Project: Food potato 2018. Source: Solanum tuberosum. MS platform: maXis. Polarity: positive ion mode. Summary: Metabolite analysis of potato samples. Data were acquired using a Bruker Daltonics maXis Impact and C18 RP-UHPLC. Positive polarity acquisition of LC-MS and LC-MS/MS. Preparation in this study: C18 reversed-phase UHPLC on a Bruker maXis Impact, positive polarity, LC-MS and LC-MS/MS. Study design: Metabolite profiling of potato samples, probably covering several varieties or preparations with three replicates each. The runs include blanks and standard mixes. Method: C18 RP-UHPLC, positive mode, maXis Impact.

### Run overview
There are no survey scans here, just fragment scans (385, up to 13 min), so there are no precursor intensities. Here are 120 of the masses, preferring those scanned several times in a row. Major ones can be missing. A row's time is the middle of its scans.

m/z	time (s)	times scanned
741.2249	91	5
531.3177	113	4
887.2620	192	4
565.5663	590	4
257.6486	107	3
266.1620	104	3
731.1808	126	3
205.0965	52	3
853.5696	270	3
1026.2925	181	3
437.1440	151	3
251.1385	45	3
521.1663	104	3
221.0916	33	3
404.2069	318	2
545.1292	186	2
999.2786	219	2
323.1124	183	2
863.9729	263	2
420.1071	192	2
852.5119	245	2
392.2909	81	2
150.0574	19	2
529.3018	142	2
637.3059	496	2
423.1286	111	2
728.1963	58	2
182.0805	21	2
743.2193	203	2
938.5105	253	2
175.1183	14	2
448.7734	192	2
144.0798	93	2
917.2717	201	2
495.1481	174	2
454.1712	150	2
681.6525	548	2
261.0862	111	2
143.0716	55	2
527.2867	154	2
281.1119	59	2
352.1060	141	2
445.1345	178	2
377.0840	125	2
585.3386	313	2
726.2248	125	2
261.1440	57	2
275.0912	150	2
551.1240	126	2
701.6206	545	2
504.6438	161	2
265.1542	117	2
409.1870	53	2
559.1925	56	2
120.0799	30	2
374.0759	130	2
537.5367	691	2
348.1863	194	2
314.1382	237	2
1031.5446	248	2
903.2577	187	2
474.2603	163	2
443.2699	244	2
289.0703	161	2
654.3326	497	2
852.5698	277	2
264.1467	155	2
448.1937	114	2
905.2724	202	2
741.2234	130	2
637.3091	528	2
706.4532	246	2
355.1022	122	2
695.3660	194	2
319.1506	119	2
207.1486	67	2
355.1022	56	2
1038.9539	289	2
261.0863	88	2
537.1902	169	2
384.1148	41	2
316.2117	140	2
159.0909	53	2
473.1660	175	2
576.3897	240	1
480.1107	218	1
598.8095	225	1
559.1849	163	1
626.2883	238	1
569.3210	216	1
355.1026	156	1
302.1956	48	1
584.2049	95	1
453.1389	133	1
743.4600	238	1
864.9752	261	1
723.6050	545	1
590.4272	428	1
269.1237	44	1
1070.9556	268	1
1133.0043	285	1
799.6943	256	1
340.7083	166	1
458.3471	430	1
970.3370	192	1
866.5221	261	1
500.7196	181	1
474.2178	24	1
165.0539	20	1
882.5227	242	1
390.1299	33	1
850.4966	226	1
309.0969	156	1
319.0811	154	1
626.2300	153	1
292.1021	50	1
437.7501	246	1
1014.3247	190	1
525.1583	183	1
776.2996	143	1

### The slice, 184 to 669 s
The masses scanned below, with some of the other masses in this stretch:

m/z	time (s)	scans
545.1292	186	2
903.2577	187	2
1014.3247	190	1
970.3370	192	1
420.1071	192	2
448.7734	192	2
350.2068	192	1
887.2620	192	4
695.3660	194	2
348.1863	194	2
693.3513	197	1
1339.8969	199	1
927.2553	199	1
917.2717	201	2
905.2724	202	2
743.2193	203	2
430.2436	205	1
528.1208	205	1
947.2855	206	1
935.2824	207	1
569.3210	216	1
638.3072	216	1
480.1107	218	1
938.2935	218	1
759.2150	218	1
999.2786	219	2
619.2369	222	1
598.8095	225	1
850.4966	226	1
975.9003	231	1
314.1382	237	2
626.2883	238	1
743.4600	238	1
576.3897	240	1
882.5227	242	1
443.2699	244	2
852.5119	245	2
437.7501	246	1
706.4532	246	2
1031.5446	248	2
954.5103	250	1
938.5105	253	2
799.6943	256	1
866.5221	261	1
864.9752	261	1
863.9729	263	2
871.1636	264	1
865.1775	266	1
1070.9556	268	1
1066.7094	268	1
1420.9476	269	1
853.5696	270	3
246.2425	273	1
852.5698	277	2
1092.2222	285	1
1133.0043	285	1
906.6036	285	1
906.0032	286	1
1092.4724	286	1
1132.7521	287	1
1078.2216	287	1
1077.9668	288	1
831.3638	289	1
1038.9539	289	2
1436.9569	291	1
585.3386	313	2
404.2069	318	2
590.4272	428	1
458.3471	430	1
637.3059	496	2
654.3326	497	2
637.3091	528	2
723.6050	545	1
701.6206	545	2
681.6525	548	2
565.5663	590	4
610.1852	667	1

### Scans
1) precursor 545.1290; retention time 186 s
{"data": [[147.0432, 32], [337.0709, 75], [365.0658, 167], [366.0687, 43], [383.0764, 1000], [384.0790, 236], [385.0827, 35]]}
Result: Mass differences fit C6H10O5 to 383.0764, C6H12O6 to 365.0658. No formula scored well. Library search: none.

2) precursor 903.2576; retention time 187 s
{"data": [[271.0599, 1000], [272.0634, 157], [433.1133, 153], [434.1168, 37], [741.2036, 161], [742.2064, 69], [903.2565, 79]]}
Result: Ion C42H47O22+, likely [M]+ of C42H47O22; structure open.
Chance of each structure:
O=C(C=Cc1ccc(O)cc1)OCC1OC(Oc2cc3c(OC4OC(CO)C(O)C(O)C4O)cc(=O)cc-3oc2-c2ccc(O)cc2)C(OC2OC(CO)C(O)C(O)C2O)C(O)C1O as [M+H]+, p=5%
O=C(C=Cc1ccc(O)cc1)OCC1OC(OC2C(Oc3cc4c(OC5OC(CO)C(O)C(O)C5O)cc(O)cc4[o+]c3-c3ccc(O)cc3)OC(CO)C(O)C2O)C(O)C(O)C1O as [M]+, p=5%
not listed, p=90%
Peak formulas, by exact mass:
271.0599 C15H11O5+
903.2565 C42H47O22+ precursor

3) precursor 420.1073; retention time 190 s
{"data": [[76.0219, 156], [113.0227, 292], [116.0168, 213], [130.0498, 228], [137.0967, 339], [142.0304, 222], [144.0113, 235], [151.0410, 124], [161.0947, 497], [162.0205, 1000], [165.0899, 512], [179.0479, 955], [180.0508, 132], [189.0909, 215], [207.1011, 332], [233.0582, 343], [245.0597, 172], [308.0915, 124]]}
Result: Ion C15H22N3O9S+, likely [M+H]+ of C15H21N3O9S; structure open.
Peak formulas, by exact mass:
76.0219 C2H6NS+
113.0227 C5H5O3+
116.0168 C4H6NOS+
130.0498 C5H8NO3+
137.0967 C9H13O+
142.0304 C6H8NOS+
144.0113 C5H6NO2S+
151.0410 C5H11O3S+
161.0947 C11H13O+
162.0205 C5H8NO3S+
165.0899 C10H13O2+
189.0909 C12H13O2+
207.1011 C12H15O3+
308.0915 C10H18N3O6S+ loss of C5H4O3

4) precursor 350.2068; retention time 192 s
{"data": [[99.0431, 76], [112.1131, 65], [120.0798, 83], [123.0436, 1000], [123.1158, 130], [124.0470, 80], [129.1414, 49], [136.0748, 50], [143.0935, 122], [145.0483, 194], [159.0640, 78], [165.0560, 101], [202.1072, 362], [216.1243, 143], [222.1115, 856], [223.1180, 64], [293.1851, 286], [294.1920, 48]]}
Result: Formula candidates: C18H28N3O4+ 0.28. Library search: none.

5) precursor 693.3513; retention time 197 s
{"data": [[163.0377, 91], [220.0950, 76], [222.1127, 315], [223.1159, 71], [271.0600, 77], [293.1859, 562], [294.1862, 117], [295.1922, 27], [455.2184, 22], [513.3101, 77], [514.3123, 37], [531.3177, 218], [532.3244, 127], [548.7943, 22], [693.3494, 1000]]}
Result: [M+H]+ of C37H48N4O9, probably O=C(C=Cc1ccc(O)c(O)c1)NCCCN(CCCCNCCCNC(=O)CCc1ccc(O)c(O)c1)C(=O)CCc1ccc(O)c(O)c1.
Chance of each structure for C37H48N4O9 [M+H]+:
O=C(C=Cc1ccc(O)c(O)c1)NCCCN(CCCCNCCCNC(=O)CCc1ccc(O)c(O)c1)C(=O)CCc1ccc(O)c(O)c1, p=73%
not listed, p=27%
Peak formulas, by exact mass:
163.0377 C9H7O3+ caffeoyl acylium
220.0950 C12H14NO3+
222.1127 C12H16NO3+
294.1862 C20H24NO+
693.3494 C37H49N4O9+ precursor

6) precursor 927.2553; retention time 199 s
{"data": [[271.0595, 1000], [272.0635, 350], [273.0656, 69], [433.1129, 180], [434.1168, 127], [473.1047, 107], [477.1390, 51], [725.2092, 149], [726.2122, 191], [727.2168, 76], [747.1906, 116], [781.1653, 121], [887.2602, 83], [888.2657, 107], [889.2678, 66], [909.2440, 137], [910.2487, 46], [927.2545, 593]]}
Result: Best ion formula, uncertain: C42H48NaO22+. This ion alone may not settle the call.
Peak formulas, by exact mass:
271.0595 C15H11O5+
909.2440 C42H46NaO21+ loss of H2O
927.2545 C42H48NaO22+ precursor

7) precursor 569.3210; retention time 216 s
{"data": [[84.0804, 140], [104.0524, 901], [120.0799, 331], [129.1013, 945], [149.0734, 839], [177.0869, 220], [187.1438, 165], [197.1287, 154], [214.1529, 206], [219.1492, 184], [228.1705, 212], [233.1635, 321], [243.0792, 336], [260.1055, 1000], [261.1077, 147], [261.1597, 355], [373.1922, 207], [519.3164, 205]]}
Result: By mass alone: 120.0799 C8H10N+, 84.0804 C5H10N+. No formula scored well. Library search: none.

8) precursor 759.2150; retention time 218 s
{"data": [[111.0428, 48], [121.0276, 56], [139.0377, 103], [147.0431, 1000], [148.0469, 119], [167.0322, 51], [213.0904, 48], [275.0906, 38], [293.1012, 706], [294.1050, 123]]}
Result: Best ion formula, uncertain: C36H39O18+.
Peak formulas, by exact mass:
111.0428 C6H7O2+
121.0276 C7H5O2+
139.0377 C7H7O3+
147.0431 C9H7O2+
167.0322 C8H7O4+
213.0904 C14H13O2+
293.1012 C15H17O6+

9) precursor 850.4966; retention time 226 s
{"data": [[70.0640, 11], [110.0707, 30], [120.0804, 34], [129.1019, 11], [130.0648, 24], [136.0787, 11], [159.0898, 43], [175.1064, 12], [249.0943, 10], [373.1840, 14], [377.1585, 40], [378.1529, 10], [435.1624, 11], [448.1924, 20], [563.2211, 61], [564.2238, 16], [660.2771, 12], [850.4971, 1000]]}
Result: By mass alone: 130.0648 C9H8N+, 120.0804 C8H10N+, 70.0640 C4H8N+. No formula scored well. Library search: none.

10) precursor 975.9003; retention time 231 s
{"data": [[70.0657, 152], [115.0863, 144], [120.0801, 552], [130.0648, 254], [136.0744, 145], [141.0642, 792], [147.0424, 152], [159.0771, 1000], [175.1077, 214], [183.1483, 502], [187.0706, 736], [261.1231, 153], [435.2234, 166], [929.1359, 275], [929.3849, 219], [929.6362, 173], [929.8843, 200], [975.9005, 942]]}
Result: By mass alone: 130.0648 C9H8N+, 120.0801 C8H10N+, 115.0863 C5H11N2O+, 70.0657 C4H8N+. No formula scored well. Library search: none.

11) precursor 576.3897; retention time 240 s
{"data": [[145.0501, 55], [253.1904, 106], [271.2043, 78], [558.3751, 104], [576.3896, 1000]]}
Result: Best ion formula, uncertain: C33H54NO7+.
Chance of each structure for C33H53NO7 [M+H]+:
3beta-{O-glucopyranosyloxy}-22alphaN-spirosol-5-ene, CC1CCC2(NC1)OC1CC3C4CC=C5CC(OC6OC(CO)C(O)C(O)C6O)CCC5(C)C4CCC3(C)C1C2C, p=21%
CC1CCC(C(C)C2C(O)CC3C4CC=C5CC(OC6OC(CO)C(O)C(O)C6O)CCC5(C)C4CCC32C)=NC1, p=4%
not listed, p=75%
Peak formulas, by exact mass:
145.0501 C6H9O4+
271.2043 C19H27O+
558.3751 C33H52NO6+ loss of H2O
576.3896 C33H54NO7+ precursor

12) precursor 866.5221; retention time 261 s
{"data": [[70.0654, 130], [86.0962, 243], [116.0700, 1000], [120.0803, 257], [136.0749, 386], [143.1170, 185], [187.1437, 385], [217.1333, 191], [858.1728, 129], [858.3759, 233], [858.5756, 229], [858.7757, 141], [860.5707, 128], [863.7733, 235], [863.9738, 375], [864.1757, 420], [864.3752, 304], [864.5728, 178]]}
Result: Best ion formula, uncertain: C46H76NO14+. A better scan would help confirm this. Much of the strong signal is not assigned to this ion.

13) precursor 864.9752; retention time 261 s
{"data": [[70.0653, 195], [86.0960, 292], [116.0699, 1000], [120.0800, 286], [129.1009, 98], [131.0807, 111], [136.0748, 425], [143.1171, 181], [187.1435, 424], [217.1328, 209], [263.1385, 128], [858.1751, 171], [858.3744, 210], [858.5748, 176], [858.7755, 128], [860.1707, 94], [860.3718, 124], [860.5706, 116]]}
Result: By mass alone: 120.0800 C8H10N+, 116.0699 C5H10NO2+, 86.0960 C5H12N+, 70.0653 C4H8N+. No formula scored well. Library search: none.

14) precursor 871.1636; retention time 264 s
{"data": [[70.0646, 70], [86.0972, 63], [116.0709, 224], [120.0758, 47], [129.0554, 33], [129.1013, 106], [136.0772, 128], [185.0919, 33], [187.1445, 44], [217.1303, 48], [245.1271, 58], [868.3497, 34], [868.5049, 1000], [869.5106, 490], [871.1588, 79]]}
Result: By mass alone: 116.0709 C5H10NO2+, 86.0972 C5H12N+, 70.0646 C4H8N+. No formula scored well. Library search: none.

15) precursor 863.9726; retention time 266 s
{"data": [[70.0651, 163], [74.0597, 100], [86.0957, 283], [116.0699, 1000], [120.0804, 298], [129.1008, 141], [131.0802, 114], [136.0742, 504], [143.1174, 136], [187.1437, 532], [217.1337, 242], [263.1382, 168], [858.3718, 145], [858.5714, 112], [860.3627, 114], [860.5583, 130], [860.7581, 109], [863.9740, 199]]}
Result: By mass alone: 131.0802 C5H11N2O2+, 120.0804 C8H10N+, 116.0699 C5H10NO2+, 86.0957 C5H12N+, 74.0597 C3H8NO+, 70.0651 C4H8N+. No formula scored well. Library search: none.

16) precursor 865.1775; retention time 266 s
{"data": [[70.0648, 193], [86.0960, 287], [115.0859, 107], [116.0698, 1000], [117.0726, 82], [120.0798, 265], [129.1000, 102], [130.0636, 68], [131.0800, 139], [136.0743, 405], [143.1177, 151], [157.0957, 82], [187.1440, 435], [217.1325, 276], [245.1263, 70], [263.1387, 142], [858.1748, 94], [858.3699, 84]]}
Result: By mass alone: 131.0800 C5H11N2O2+, 116.0698 C5H10NO2+, 115.0859 C5H11N2O+, 86.0960 C5H12N+, 70.0648 C4H8N+. No formula scored well. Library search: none.

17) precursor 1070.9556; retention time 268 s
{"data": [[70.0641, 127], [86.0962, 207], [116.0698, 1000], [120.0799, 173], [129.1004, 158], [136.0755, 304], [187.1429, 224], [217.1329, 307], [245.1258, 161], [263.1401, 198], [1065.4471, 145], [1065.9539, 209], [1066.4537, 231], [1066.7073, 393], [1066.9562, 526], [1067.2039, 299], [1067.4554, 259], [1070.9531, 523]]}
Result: By mass alone: 120.0799 C8H10N+, 116.0698 C5H10NO2+, 86.0962 C5H12N+, 70.0641 C4H8N+. No formula scored well. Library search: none.

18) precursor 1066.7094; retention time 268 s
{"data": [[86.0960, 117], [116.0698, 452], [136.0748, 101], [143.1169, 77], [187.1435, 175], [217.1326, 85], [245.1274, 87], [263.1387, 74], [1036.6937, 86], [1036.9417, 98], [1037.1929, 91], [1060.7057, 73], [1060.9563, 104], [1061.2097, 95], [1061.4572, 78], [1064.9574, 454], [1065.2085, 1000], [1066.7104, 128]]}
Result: By mass alone: 116.0698 C5H10NO2+, 86.0960 C5H12N+. No formula scored well. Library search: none.

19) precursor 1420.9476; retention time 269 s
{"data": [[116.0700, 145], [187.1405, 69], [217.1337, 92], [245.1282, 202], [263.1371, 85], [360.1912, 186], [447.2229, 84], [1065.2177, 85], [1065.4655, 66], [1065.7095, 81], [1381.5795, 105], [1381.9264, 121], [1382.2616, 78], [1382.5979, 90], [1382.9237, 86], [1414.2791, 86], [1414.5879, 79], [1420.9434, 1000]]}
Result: By mass alone: 116.0700 C5H10NO2+. No formula scored well. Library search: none.

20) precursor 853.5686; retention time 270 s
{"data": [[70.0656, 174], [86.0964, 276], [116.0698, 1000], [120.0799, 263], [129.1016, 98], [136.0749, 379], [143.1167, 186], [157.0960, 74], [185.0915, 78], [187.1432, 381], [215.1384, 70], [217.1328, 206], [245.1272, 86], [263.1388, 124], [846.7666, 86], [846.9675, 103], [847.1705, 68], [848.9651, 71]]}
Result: By mass alone: 120.0799 C8H10N+, 116.0698 C5H10NO2+, 86.0964 C5H12N+, 70.0656 C4H8N+. No formula scored well. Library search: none.

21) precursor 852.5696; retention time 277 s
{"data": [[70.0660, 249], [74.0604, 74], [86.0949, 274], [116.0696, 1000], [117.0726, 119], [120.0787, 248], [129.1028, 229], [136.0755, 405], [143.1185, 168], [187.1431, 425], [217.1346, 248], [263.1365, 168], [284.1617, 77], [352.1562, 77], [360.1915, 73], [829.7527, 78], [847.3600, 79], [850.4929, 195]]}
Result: By mass alone: 143.1185 C7H15N2O+, 129.1028 C6H13N2O+, 116.0696 C5H10NO2+, 86.0949 C5H12N+, 74.0604 C3H8NO+, 70.0660 C4H8N+. No formula scored well. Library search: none.

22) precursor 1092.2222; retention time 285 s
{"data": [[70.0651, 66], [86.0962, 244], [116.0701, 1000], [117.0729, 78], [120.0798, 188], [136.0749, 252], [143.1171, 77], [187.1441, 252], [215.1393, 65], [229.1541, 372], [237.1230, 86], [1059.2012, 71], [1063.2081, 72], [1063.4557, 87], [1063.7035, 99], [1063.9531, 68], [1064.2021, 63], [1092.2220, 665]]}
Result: By mass alone: 116.0701 C5H10NO2+, 86.0962 C5H12N+, 70.0651 C4H8N+. No formula scored well. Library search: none.

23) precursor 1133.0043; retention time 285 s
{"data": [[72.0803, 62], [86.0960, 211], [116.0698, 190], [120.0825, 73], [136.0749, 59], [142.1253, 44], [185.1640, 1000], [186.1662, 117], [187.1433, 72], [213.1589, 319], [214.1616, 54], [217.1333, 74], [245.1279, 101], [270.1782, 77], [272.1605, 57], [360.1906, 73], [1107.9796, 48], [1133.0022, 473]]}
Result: By mass alone: 116.0698 C5H10NO2+, 86.0960 C5H12N+, 72.0803 C4H10N+. No formula scored well. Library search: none.

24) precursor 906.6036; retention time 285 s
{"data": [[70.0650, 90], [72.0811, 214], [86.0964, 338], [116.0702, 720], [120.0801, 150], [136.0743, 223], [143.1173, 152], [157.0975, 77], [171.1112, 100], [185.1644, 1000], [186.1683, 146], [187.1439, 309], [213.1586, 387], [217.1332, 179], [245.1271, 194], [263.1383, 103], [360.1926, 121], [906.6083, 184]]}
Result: By mass alone: 120.0801 C8H10N+, 116.0702 C5H10NO2+, 86.0964 C5H12N+, 72.0811 C4H10N+, 70.0650 C4H8N+. No formula scored well. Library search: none.

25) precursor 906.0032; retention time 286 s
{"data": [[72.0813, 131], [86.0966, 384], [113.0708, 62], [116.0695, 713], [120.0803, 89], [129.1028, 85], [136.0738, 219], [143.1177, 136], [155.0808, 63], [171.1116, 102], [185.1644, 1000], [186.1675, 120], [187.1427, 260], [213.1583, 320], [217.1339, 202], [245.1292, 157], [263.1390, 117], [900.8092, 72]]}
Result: By mass alone: 129.1028 C6H13N2O+, 120.0803 C8H10N+, 116.0695 C5H10NO2+, 113.0708 C5H9N2O+, 86.0966 C5H12N+, 72.0813 C4H10N+. No formula scored well. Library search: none.

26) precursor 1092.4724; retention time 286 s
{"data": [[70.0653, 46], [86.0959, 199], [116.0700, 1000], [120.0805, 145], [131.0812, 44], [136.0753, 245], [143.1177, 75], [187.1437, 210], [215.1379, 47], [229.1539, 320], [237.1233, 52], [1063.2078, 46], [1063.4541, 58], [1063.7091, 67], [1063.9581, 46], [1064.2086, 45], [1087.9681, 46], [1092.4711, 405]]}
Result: By mass alone: 120.0805 C8H10N+, 116.0700 C5H10NO2+, 86.0959 C5H12N+. No formula scored well. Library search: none.

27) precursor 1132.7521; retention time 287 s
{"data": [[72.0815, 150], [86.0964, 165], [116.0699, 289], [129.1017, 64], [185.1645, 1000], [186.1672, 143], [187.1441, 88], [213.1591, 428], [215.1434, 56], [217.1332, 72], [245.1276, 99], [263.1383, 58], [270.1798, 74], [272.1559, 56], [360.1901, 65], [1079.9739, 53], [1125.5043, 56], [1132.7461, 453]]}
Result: By mass alone: 116.0699 C5H10NO2+, 86.0964 C5H12N+, 72.0815 C4H10N+. No formula scored well. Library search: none.

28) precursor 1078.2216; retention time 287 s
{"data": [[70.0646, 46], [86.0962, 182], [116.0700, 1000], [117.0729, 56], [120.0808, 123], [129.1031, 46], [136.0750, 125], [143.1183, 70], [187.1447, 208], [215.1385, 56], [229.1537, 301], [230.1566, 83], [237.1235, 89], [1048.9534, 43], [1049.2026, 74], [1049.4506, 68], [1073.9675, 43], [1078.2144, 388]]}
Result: By mass alone: 143.1183 C7H15N2O+, 120.0808 C8H10N+, 116.0700 C5H10NO2+, 86.0962 C5H12N+. No formula scored well. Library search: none.

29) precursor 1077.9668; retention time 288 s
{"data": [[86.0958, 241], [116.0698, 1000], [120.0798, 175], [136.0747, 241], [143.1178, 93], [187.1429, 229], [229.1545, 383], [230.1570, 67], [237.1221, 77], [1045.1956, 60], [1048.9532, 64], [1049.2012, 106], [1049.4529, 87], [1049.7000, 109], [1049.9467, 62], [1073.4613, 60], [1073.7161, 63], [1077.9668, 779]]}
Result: By mass alone: 120.0798 C8H10N+, 116.0698 C5H10NO2+, 86.0958 C5H12N+. No formula scored well. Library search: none.

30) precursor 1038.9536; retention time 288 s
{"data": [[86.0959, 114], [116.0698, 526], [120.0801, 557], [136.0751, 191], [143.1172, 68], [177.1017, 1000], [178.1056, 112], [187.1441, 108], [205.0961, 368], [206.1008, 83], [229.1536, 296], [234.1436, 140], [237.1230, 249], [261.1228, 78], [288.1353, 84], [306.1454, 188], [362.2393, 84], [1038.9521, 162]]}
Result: By mass alone: 120.0801 C8H10N+, 116.0698 C5H10NO2+, 86.0959 C5H12N+. No formula scored well. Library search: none.

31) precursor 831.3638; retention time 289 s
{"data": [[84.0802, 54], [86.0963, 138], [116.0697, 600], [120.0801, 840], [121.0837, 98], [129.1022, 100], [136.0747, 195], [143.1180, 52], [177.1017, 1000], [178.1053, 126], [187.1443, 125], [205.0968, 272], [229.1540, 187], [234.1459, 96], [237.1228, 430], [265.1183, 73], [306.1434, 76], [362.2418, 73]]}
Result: By mass alone: 143.1180 C7H15N2O+, 120.0801 C8H10N+, 116.0697 C5H10NO2+, 86.0963 C5H12N+, 84.0802 C5H10N+. No formula scored well. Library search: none.

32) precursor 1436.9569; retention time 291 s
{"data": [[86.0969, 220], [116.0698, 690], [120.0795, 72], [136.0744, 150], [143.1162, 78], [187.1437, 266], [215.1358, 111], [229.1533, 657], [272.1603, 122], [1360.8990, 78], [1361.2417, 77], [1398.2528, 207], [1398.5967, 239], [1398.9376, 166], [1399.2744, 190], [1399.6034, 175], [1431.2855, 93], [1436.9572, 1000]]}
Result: By mass alone: 116.0698 C5H10NO2+, 86.0969 C5H12N+. No formula scored well. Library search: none.

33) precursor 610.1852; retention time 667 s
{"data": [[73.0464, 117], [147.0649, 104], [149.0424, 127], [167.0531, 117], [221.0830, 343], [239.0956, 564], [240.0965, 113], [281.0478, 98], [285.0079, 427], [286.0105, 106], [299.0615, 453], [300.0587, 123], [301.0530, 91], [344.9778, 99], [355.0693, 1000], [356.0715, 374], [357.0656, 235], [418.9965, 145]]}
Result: Likely siloxane background ion.

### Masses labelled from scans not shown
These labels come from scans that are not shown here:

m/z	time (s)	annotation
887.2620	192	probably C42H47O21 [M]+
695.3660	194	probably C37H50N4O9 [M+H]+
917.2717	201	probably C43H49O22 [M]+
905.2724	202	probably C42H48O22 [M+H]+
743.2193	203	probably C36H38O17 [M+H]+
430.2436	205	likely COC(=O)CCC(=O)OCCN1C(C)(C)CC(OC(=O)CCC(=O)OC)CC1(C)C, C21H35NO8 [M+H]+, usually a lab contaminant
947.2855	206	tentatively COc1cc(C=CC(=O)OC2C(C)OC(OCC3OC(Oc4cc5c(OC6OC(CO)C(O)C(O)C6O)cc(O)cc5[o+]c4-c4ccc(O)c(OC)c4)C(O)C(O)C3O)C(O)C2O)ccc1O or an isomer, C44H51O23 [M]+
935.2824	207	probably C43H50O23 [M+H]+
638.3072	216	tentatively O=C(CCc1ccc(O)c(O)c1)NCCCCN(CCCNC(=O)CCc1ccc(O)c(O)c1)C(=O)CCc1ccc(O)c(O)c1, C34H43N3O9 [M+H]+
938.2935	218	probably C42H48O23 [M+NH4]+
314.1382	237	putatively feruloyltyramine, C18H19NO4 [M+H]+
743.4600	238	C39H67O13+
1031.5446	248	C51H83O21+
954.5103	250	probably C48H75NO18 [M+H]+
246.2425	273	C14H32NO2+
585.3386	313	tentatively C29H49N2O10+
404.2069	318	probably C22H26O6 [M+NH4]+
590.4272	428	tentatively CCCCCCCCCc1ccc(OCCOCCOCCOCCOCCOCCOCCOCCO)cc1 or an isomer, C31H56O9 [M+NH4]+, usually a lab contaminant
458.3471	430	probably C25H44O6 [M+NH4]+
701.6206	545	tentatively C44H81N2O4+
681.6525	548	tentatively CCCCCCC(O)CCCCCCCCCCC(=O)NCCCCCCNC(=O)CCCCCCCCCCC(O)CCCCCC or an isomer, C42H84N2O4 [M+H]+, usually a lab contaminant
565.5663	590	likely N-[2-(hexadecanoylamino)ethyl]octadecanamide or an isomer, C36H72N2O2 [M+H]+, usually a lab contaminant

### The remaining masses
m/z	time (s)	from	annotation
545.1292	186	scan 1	no label
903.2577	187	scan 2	probably C42H47O22 [M]+
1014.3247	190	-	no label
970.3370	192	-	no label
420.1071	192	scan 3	probably C15H21N3O9S [M+H]+
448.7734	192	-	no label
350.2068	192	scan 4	no label
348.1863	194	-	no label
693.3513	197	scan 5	likely O=C(C=Cc1ccc(O)c(O)c1)NCCCN(CCCCNCCCNC(=O)CCc1ccc(O)c(O)c1)C(=O)CCc1ccc(O)c(O)c1, C37H48N4O9 [M+H]+
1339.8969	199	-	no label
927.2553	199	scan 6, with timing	probably [M+Na]+ of the molecule that gives 905.2724 (C42H48O22)
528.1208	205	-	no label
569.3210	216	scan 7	no label
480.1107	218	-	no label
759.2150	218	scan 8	tentatively C36H39O18+
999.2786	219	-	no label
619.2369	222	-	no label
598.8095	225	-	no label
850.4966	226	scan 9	no label
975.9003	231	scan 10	no label
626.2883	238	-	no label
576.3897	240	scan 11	tentatively C33H54NO7+
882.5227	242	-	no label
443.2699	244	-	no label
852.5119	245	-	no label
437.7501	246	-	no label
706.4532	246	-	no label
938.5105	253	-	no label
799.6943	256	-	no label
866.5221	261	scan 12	tentatively C46H76NO14+ (the spectrum may be mixed)
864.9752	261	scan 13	no label
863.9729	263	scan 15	no label
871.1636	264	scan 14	no label
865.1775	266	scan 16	no label
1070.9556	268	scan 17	no label
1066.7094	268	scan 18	no label
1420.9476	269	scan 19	no label
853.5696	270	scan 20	no label
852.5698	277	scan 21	no label
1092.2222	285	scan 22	no label
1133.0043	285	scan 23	no label
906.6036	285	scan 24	no label
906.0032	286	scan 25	no label
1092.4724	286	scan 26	no label
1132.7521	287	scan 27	no label
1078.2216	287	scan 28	no label
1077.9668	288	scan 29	no label
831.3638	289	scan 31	no label
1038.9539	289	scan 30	no label
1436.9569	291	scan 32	no label
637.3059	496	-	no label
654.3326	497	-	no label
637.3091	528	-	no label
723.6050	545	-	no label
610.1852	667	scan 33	probably a siloxane background ion

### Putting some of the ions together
- At 202 s, 2 masses probably come from one molecule, C42H48O22: 905.2724 [M+H]+ and 927.2553 [M+Na]+.